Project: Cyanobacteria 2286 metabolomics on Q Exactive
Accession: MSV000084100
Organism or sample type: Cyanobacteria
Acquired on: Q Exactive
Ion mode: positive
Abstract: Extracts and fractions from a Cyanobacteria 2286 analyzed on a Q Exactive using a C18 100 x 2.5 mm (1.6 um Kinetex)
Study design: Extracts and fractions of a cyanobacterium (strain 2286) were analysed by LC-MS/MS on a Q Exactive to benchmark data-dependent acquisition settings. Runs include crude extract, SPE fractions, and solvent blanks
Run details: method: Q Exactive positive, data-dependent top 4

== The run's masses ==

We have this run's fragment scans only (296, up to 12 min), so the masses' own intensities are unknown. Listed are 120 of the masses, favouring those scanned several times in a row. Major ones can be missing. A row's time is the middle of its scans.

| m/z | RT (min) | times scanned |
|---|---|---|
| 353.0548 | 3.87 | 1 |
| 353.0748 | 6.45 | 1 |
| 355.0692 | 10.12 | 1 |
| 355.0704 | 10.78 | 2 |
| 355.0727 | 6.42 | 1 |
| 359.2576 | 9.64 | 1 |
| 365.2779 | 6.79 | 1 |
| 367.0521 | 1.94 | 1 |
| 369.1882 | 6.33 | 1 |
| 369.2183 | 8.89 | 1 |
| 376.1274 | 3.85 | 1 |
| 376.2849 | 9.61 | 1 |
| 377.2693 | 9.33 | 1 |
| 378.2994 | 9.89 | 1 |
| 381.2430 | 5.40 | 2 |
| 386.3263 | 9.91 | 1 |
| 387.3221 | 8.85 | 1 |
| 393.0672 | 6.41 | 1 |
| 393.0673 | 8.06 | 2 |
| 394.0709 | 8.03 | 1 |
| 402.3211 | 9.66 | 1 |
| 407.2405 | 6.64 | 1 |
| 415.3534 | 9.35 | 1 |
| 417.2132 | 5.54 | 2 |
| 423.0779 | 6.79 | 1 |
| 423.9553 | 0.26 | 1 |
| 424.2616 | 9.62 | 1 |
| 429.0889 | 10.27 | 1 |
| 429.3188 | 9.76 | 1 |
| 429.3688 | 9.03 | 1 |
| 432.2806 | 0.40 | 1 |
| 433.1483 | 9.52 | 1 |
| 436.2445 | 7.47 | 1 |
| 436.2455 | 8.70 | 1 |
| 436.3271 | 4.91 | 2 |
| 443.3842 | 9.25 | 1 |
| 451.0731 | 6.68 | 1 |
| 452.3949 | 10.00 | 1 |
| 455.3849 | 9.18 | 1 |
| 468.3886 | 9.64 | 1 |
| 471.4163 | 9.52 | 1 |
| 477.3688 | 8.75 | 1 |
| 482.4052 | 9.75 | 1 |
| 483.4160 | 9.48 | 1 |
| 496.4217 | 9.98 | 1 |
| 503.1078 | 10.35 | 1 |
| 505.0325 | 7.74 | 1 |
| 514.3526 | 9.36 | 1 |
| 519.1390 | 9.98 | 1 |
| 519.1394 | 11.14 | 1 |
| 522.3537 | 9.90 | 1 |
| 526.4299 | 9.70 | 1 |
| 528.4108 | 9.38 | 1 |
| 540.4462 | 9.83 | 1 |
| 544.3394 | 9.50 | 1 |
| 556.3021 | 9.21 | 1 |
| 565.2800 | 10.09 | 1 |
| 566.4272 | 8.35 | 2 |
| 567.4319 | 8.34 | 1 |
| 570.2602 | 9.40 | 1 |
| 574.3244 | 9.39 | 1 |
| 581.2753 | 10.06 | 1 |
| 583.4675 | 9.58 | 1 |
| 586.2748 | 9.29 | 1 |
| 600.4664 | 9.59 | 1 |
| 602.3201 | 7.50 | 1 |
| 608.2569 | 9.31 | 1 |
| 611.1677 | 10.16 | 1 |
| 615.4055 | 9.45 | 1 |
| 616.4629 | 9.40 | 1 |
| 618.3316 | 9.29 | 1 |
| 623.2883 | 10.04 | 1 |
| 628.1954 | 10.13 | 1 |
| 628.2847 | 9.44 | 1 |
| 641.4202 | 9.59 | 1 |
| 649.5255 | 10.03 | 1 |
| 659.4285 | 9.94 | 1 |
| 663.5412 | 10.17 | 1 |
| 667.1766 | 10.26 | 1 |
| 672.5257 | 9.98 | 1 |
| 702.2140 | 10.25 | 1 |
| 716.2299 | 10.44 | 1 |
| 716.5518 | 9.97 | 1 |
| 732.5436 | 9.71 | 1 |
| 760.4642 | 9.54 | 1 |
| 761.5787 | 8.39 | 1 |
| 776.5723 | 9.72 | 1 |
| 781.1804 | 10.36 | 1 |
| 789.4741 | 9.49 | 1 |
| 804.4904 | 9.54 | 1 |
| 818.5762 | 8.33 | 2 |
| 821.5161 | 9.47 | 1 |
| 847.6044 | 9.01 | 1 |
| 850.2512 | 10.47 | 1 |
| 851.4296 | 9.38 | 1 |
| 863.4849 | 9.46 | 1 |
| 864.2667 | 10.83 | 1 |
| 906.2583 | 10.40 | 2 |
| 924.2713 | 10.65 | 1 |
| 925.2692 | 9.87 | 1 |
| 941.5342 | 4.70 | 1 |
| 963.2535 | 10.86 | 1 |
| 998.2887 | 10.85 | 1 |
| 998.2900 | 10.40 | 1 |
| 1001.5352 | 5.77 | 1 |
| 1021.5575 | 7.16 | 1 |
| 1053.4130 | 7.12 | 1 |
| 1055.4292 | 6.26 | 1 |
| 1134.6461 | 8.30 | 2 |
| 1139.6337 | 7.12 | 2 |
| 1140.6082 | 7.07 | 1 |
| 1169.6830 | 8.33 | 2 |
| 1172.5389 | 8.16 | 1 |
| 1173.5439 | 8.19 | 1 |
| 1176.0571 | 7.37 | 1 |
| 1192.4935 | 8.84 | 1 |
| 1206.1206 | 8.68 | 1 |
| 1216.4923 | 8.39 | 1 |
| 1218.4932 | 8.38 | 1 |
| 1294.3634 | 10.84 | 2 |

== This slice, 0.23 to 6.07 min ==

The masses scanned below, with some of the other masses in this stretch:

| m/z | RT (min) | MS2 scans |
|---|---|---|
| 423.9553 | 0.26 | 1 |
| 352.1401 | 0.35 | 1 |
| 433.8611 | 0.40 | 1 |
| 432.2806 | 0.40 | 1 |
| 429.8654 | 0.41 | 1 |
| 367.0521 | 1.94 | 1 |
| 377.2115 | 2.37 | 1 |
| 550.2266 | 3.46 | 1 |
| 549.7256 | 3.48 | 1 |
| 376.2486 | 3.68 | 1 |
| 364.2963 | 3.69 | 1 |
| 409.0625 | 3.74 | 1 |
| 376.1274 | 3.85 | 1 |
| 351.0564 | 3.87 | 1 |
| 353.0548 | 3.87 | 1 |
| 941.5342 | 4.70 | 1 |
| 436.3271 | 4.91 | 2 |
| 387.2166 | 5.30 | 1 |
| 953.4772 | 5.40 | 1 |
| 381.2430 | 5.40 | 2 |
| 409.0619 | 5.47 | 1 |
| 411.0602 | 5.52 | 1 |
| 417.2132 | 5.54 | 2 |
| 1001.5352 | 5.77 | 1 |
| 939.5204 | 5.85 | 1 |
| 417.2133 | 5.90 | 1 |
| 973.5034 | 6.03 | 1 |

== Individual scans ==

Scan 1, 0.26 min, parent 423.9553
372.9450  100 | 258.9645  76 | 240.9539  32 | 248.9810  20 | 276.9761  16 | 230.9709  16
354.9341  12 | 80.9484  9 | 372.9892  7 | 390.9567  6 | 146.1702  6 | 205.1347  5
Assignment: Reads as inorganic or metal-containing ion.

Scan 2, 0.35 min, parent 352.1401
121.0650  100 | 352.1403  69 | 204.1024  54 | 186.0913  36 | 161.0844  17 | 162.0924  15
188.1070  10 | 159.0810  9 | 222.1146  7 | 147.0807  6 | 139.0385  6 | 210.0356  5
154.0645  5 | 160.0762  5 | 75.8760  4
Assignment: Best ion formula, uncertain: C17H22NO7+.
Peaks:
- m/z 121.0650 C8H9O+
- m/z 139.0385 C7H7O3+
- m/z 147.0807 C10H11O+
- m/z 159.0810 C11H11O+
- m/z 160.0762 C10H10NO+
- m/z 161.0844 C10H11NO+•
- m/z 162.0924 C10H12NO+
- m/z 186.0913 C12H12NO+
- m/z 188.1070 C12H14NO+
- m/z 204.1024 C12H14NO2+
- m/z 352.1403 C17H22NO7+ precursor

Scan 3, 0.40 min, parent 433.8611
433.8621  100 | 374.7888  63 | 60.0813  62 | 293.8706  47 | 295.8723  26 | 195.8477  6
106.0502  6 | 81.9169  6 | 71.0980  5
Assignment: Reads as inorganic or metal-containing ion.

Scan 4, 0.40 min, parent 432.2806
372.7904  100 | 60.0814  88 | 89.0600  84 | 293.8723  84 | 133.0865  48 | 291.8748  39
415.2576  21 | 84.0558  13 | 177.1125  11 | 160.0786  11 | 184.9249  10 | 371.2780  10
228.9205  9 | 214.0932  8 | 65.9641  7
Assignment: Best ion formula, uncertain: C18H42NO10+.

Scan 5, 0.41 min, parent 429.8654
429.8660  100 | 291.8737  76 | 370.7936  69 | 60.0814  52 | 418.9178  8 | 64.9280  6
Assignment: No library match. No confident formula. Mass differences fit C3H9N to 370.7936. By mass alone: 60.0814 C3H10N+.

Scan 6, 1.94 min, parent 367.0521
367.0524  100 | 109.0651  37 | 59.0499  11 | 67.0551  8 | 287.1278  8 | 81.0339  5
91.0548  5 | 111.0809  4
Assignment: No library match. No confident formula. By mass alone: 111.0809 C7H11O+, 91.0548 C7H7+, 81.0339 C5H5O+, 67.0551 C5H7+, 59.0499 C3H7O+.

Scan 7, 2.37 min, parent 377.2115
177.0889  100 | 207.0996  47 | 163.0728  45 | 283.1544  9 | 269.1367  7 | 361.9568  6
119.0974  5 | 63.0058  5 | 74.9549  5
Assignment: C14H28N6O6, seen as [M+H]+; assigned to COCN(CO)c1nc(N(COC)COC)nc(N(COC)COC)n1. Class: Organonitrogen compounds.
Peaks:
- m/z 163.0728 C6H7N6+
- m/z 177.0889 C7H9N6+
- m/z 207.0996 C8H11N6O+
Ranked candidates for C14H28N6O6 [M+H]+:
- COCN(CO)c1nc(N(COC)COC)nc(N(COC)COC)n1: 93%
- something else: 7%

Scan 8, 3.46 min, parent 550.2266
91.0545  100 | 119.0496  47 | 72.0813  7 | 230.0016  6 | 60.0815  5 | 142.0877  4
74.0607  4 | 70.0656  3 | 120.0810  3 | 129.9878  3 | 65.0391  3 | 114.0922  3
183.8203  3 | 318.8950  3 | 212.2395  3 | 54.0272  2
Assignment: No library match. Formula candidates: C22H36N3O13+, score 0.10. By mass alone: 91.0545 C7H7+, 72.0813 C4H10N+. Commonly read as 91.0545 (benzyl or tropylium), though other structures fit.

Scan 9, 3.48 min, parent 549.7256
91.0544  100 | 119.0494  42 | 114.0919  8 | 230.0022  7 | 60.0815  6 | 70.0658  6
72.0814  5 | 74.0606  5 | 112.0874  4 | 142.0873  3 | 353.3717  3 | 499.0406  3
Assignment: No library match. No confident formula. By mass alone: 114.0919 C6H12NO+, 91.0544 C7H7+, 72.0814 C4H10N+, 70.0658 C4H8N+, 60.0815 C3H10N+. Commonly read as 91.0544 (benzyl or tropylium), though other structures fit.

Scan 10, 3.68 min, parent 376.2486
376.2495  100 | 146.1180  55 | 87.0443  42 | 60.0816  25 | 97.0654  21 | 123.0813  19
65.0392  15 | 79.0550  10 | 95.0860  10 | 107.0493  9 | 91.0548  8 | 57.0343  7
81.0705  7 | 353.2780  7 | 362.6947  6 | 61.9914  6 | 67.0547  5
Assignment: Best ion formula, uncertain: C22H34NO4+.
Peaks:
- m/z 57.0343 C3H5O+
- m/z 60.0816 C3H10N+
- m/z 65.0392 C5H5+
- m/z 67.0547 C5H7+
- m/z 79.0550 C6H7+
- m/z 81.0705 C6H9+
- m/z 87.0443 C4H7O2+
- m/z 91.0548 C7H7+
- m/z 95.0860 C7H11+
- m/z 97.0654 C6H9O+
- m/z 107.0493 C7H7O+
- m/z 123.0813 C8H11O+
- m/z 146.1180 C7H16NO2+
- m/z 376.2495 C22H34NO4+ precursor

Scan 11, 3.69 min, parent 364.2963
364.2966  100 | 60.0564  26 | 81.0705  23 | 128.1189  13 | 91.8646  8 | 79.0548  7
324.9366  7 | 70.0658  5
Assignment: Ion formula C21H38N3O2+; adduct and structure open.
Peaks:
- m/z 70.0658 C4H8N+
- m/z 79.0548 C6H7+
- m/z 81.0705 C6H9+
- m/z 128.1189 C6H14N3+
- m/z 364.2966 C21H38N3O2+ precursor

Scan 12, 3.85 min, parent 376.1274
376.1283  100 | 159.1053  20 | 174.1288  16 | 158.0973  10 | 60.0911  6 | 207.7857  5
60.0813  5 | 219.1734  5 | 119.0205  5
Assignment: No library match. No confident formula. By mass alone: 174.1288 C12H16N+, 158.0973 C11H12N+, 60.0813 C3H10N+.

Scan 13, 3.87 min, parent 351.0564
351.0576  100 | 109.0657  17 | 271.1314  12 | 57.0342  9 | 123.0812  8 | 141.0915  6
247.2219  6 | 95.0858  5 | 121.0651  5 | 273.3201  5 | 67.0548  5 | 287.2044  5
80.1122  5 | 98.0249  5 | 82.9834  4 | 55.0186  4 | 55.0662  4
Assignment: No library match. No confident formula. By mass alone: 141.0915 C8H13O2+, 123.0812 C8H11O+, 109.0657 C7H9O+, 95.0858 C7H11+, 67.0548 C5H7+, 57.0342 C3H5O+, 55.0186 C3H3O+.

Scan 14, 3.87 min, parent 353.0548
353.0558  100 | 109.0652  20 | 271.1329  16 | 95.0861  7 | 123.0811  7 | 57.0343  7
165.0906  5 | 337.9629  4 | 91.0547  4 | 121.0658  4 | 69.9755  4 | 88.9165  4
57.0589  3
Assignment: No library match. No confident formula. By mass alone: 123.0811 C8H11O+, 121.0658 C8H9O+, 109.0652 C7H9O+, 95.0861 C7H11+, 91.0547 C7H7+, 57.0343 C3H5O+. Commonly read as 91.0547 (benzyl or tropylium), though other structures fit.

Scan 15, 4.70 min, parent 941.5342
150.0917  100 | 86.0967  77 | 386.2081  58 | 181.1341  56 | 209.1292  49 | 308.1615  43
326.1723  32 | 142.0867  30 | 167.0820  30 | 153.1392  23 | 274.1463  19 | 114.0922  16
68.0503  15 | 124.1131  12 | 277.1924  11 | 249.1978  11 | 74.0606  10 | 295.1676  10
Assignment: Best ion formula, uncertain: C47H73N8O12+. Class: Peptidomimetics.
Peaks:
- m/z 68.0503 C4H6N+
- m/z 74.0606 C3H8NO+
- m/z 86.0967 C5H12N+
- m/z 114.0922 C6H12NO+
- m/z 124.1131 C8H14N+
- m/z 142.0867 C7H12NO2+
- m/z 150.0917 C9H12NO+
- m/z 153.1392 C9H17N2+
- m/z 167.0820 C8H11N2O2+
- m/z 181.1341 C10H17N2O+
- m/z 209.1292 C11H17N2O2+
- m/z 249.1978 C15H25N2O+
- m/z 277.1924 C16H25N2O2+

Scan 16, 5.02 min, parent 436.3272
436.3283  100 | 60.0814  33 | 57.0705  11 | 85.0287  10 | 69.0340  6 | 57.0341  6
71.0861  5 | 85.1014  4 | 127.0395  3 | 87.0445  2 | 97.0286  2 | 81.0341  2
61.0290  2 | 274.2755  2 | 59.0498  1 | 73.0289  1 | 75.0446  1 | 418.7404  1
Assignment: Best ion formula, uncertain: C22H46NO7+.
Peaks:
- m/z 57.0341 C3H5O+
- m/z 57.0705 C4H9+
- m/z 60.0814 C3H10N+
- m/z 61.0290 C2H5O2+
- m/z 69.0340 C4H5O+
- m/z 71.0861 C5H11+
- m/z 81.0341 C5H5O+
- m/z 85.0287 C4H5O2+
- m/z 85.1014 C6H13+
- m/z 87.0445 C4H7O2+
- m/z 97.0286 C5H5O2+
- m/z 127.0395 C6H7O3+
- m/z 274.2755 C16H36NO2+
- m/z 436.3283 C22H46NO7+ precursor

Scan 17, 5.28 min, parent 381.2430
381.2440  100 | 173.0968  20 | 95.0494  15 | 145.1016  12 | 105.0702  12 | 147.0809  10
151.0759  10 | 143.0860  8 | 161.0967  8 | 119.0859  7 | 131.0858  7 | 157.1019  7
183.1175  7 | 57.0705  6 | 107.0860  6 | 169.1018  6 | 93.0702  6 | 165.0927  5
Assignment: Ion formula C25H33O3+; adduct and structure open.
Peaks:
- m/z 57.0705 C4H9+
- m/z 93.0702 C7H9+
- m/z 95.0494 C6H7O+
- m/z 105.0702 C8H9+
- m/z 107.0860 C8H11+
- m/z 119.0859 C9H11+
- m/z 131.0858 C10H11+
- m/z 143.0860 C11H11+
- m/z 145.1016 C11H13+
- m/z 147.0809 C10H11O+
- m/z 151.0759 C9H11O2+
- m/z 157.1019 C12H13+
- m/z 161.0967 C11H13O+
- m/z 169.1018 C13H13+
- m/z 173.0968 C12H13O+
- m/z 183.1175 C14H15+
- m/z 381.2440 C25H33O3+ precursor

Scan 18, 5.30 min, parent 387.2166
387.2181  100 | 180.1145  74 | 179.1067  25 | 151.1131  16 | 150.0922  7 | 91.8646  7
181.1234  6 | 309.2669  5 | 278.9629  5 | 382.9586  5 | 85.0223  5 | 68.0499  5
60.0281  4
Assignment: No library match. No confident formula. By mass alone: 150.0922 C9H12NO+, 68.0499 C4H6N+.

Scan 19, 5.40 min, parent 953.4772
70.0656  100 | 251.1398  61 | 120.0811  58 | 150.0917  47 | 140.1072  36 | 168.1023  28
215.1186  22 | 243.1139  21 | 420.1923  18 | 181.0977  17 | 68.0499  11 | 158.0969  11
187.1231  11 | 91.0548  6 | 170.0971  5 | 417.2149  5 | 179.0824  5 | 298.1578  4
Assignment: Best ion formula, uncertain: C50H65N8O11+.
Peaks:
- m/z 68.0499 C4H6N+
- m/z 70.0656 C4H8N+
- m/z 91.0548 C7H7+
- m/z 120.0811 C8H10N+
- m/z 140.1072 C8H14NO+
- m/z 150.0917 C9H12NO+
- m/z 158.0969 C11H12N+
- m/z 168.1023 C9H14NO2+
- m/z 170.0971 C12H12N+
- m/z 179.0824 C9H11N2O2+
- m/z 181.0977 C9H13N2O2+
- m/z 187.1231 C12H15N2+
- m/z 215.1186 C13H15N2O+
- m/z 243.1139 C14H15N2O2+
- m/z 251.1398 C13H19N2O3+

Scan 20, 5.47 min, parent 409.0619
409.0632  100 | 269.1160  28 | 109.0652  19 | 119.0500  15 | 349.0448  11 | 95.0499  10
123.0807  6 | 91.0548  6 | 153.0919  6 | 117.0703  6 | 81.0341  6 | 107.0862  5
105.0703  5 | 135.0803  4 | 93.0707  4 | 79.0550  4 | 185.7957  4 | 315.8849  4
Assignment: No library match. No confident formula. By mass alone: 117.0703 C9H9+, 109.0652 C7H9O+, 107.0862 C8H11+, 105.0703 C8H9+, 95.0499 C6H7O+, 93.0707 C7H9+, 91.0548 C7H7+, 81.0341 C5H5O+, 79.0550 C6H7+. Commonly read as 91.0548 (benzyl or tropylium), though other structures fit.

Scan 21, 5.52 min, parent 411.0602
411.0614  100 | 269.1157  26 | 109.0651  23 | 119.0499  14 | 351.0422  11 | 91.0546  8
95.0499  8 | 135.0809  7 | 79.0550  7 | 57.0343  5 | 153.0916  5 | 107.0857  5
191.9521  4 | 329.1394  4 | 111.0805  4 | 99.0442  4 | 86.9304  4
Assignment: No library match. No confident formula. By mass alone: 135.0809 C9H11O+, 107.0857 C8H11+, 95.0499 C6H7O+, 91.0546 C7H7+, 79.0550 C6H7+, 57.0343 C3H5O+. Commonly read as 91.0546 (benzyl or tropylium), though other structures fit.

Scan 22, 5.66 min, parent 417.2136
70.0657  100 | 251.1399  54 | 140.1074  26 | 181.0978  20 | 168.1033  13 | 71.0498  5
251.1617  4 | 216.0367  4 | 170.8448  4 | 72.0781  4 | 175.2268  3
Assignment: Best ion formula, uncertain: C21H29N4O5+.
Peaks:
- m/z 70.0657 C4H8N+
- m/z 71.0498 C4H7O+
- m/z 140.1074 C8H14NO+
- m/z 168.1033 C9H14NO2+
- m/z 181.0978 C9H13N2O2+
- m/z 251.1399 C13H19N2O3+
- m/z 251.1617 C10H23N2O5+

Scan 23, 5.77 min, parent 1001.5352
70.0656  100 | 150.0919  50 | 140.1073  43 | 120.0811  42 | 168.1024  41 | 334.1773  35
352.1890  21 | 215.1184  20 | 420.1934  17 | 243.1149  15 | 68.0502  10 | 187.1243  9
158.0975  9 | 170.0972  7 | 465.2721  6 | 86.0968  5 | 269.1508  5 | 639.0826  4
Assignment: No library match. No confident formula. By mass alone: 170.0972 C12H12N+, 158.0975 C11H12N+, 150.0919 C9H12NO+, 120.0811 C8H10N+, 70.0656 C4H8N+, 68.0502 C4H6N+. Commonly read as 120.0811 (phenylalanine immonium), 70.0656 (proline immonium), though other structures fit.

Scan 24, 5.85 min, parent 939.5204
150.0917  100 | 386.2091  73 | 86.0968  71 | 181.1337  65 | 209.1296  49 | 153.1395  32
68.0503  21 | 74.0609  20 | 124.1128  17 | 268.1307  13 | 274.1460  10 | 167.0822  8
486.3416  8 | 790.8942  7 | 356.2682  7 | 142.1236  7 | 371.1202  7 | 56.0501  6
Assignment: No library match. No confident formula. By mass alone: 153.1395 C9H17N2+, 142.1236 C8H16NO+, 124.1128 C8H14N+, 86.0968 C5H12N+, 74.0609 C3H8NO+, 68.0503 C4H6N+, 56.0501 C3H6N+. Commonly read as 86.0968 (leucine or isoleucine immonium), though other structures fit.

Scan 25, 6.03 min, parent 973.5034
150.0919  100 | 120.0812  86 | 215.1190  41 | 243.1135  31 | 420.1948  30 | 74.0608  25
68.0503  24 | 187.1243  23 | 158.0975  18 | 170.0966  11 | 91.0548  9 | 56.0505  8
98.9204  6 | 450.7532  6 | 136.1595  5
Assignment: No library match. No confident formula. By mass alone: 170.0966 C12H12N+, 158.0975 C11H12N+, 150.0919 C9H12NO+, 120.0812 C8H10N+, 91.0548 C7H7+, 74.0608 C3H8NO+, 68.0503 C4H6N+, 56.0505 C3H6N+. Commonly read as 120.0812 (phenylalanine immonium), though other structures fit.

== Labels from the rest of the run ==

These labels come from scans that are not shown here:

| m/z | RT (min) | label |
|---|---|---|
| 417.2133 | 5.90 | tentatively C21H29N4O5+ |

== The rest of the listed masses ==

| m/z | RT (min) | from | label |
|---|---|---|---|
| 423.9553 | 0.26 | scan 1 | probably an inorganic or metal-containing ion |
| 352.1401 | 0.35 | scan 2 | tentatively C17H22NO7+ |
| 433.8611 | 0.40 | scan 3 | probably an inorganic or metal-containing ion |
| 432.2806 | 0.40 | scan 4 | tentatively C18H42NO10+ |
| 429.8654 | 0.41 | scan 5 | not assigned |
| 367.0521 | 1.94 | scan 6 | not assigned |
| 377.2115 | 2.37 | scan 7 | COCN(CO)c1nc(N(COC)COC)nc(N(COC)COC)n1, C14H28N6O6 [M+H]+, usually a lab contaminant |
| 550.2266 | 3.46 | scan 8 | not assigned |
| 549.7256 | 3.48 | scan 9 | not assigned |
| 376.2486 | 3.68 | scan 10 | tentatively C22H34NO4+ |
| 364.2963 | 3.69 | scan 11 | C21H38N3O2+ |
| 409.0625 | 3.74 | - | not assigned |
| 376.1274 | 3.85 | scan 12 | not assigned |
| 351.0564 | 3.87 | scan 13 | not assigned |
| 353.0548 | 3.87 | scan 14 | not assigned |
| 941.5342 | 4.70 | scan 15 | tentatively C47H73N8O12+ |
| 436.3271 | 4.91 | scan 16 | tentatively C22H46NO7+ |
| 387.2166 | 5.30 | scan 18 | not assigned |
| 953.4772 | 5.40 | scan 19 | tentatively C50H65N8O11+ |
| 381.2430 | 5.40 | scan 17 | C25H33O3+ |
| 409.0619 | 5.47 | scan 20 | not assigned |
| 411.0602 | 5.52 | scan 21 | not assigned |
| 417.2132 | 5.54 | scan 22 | tentatively C21H29N4O5+ |
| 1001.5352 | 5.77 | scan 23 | not assigned |
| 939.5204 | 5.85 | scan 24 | not assigned |
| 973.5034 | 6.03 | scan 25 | not assigned |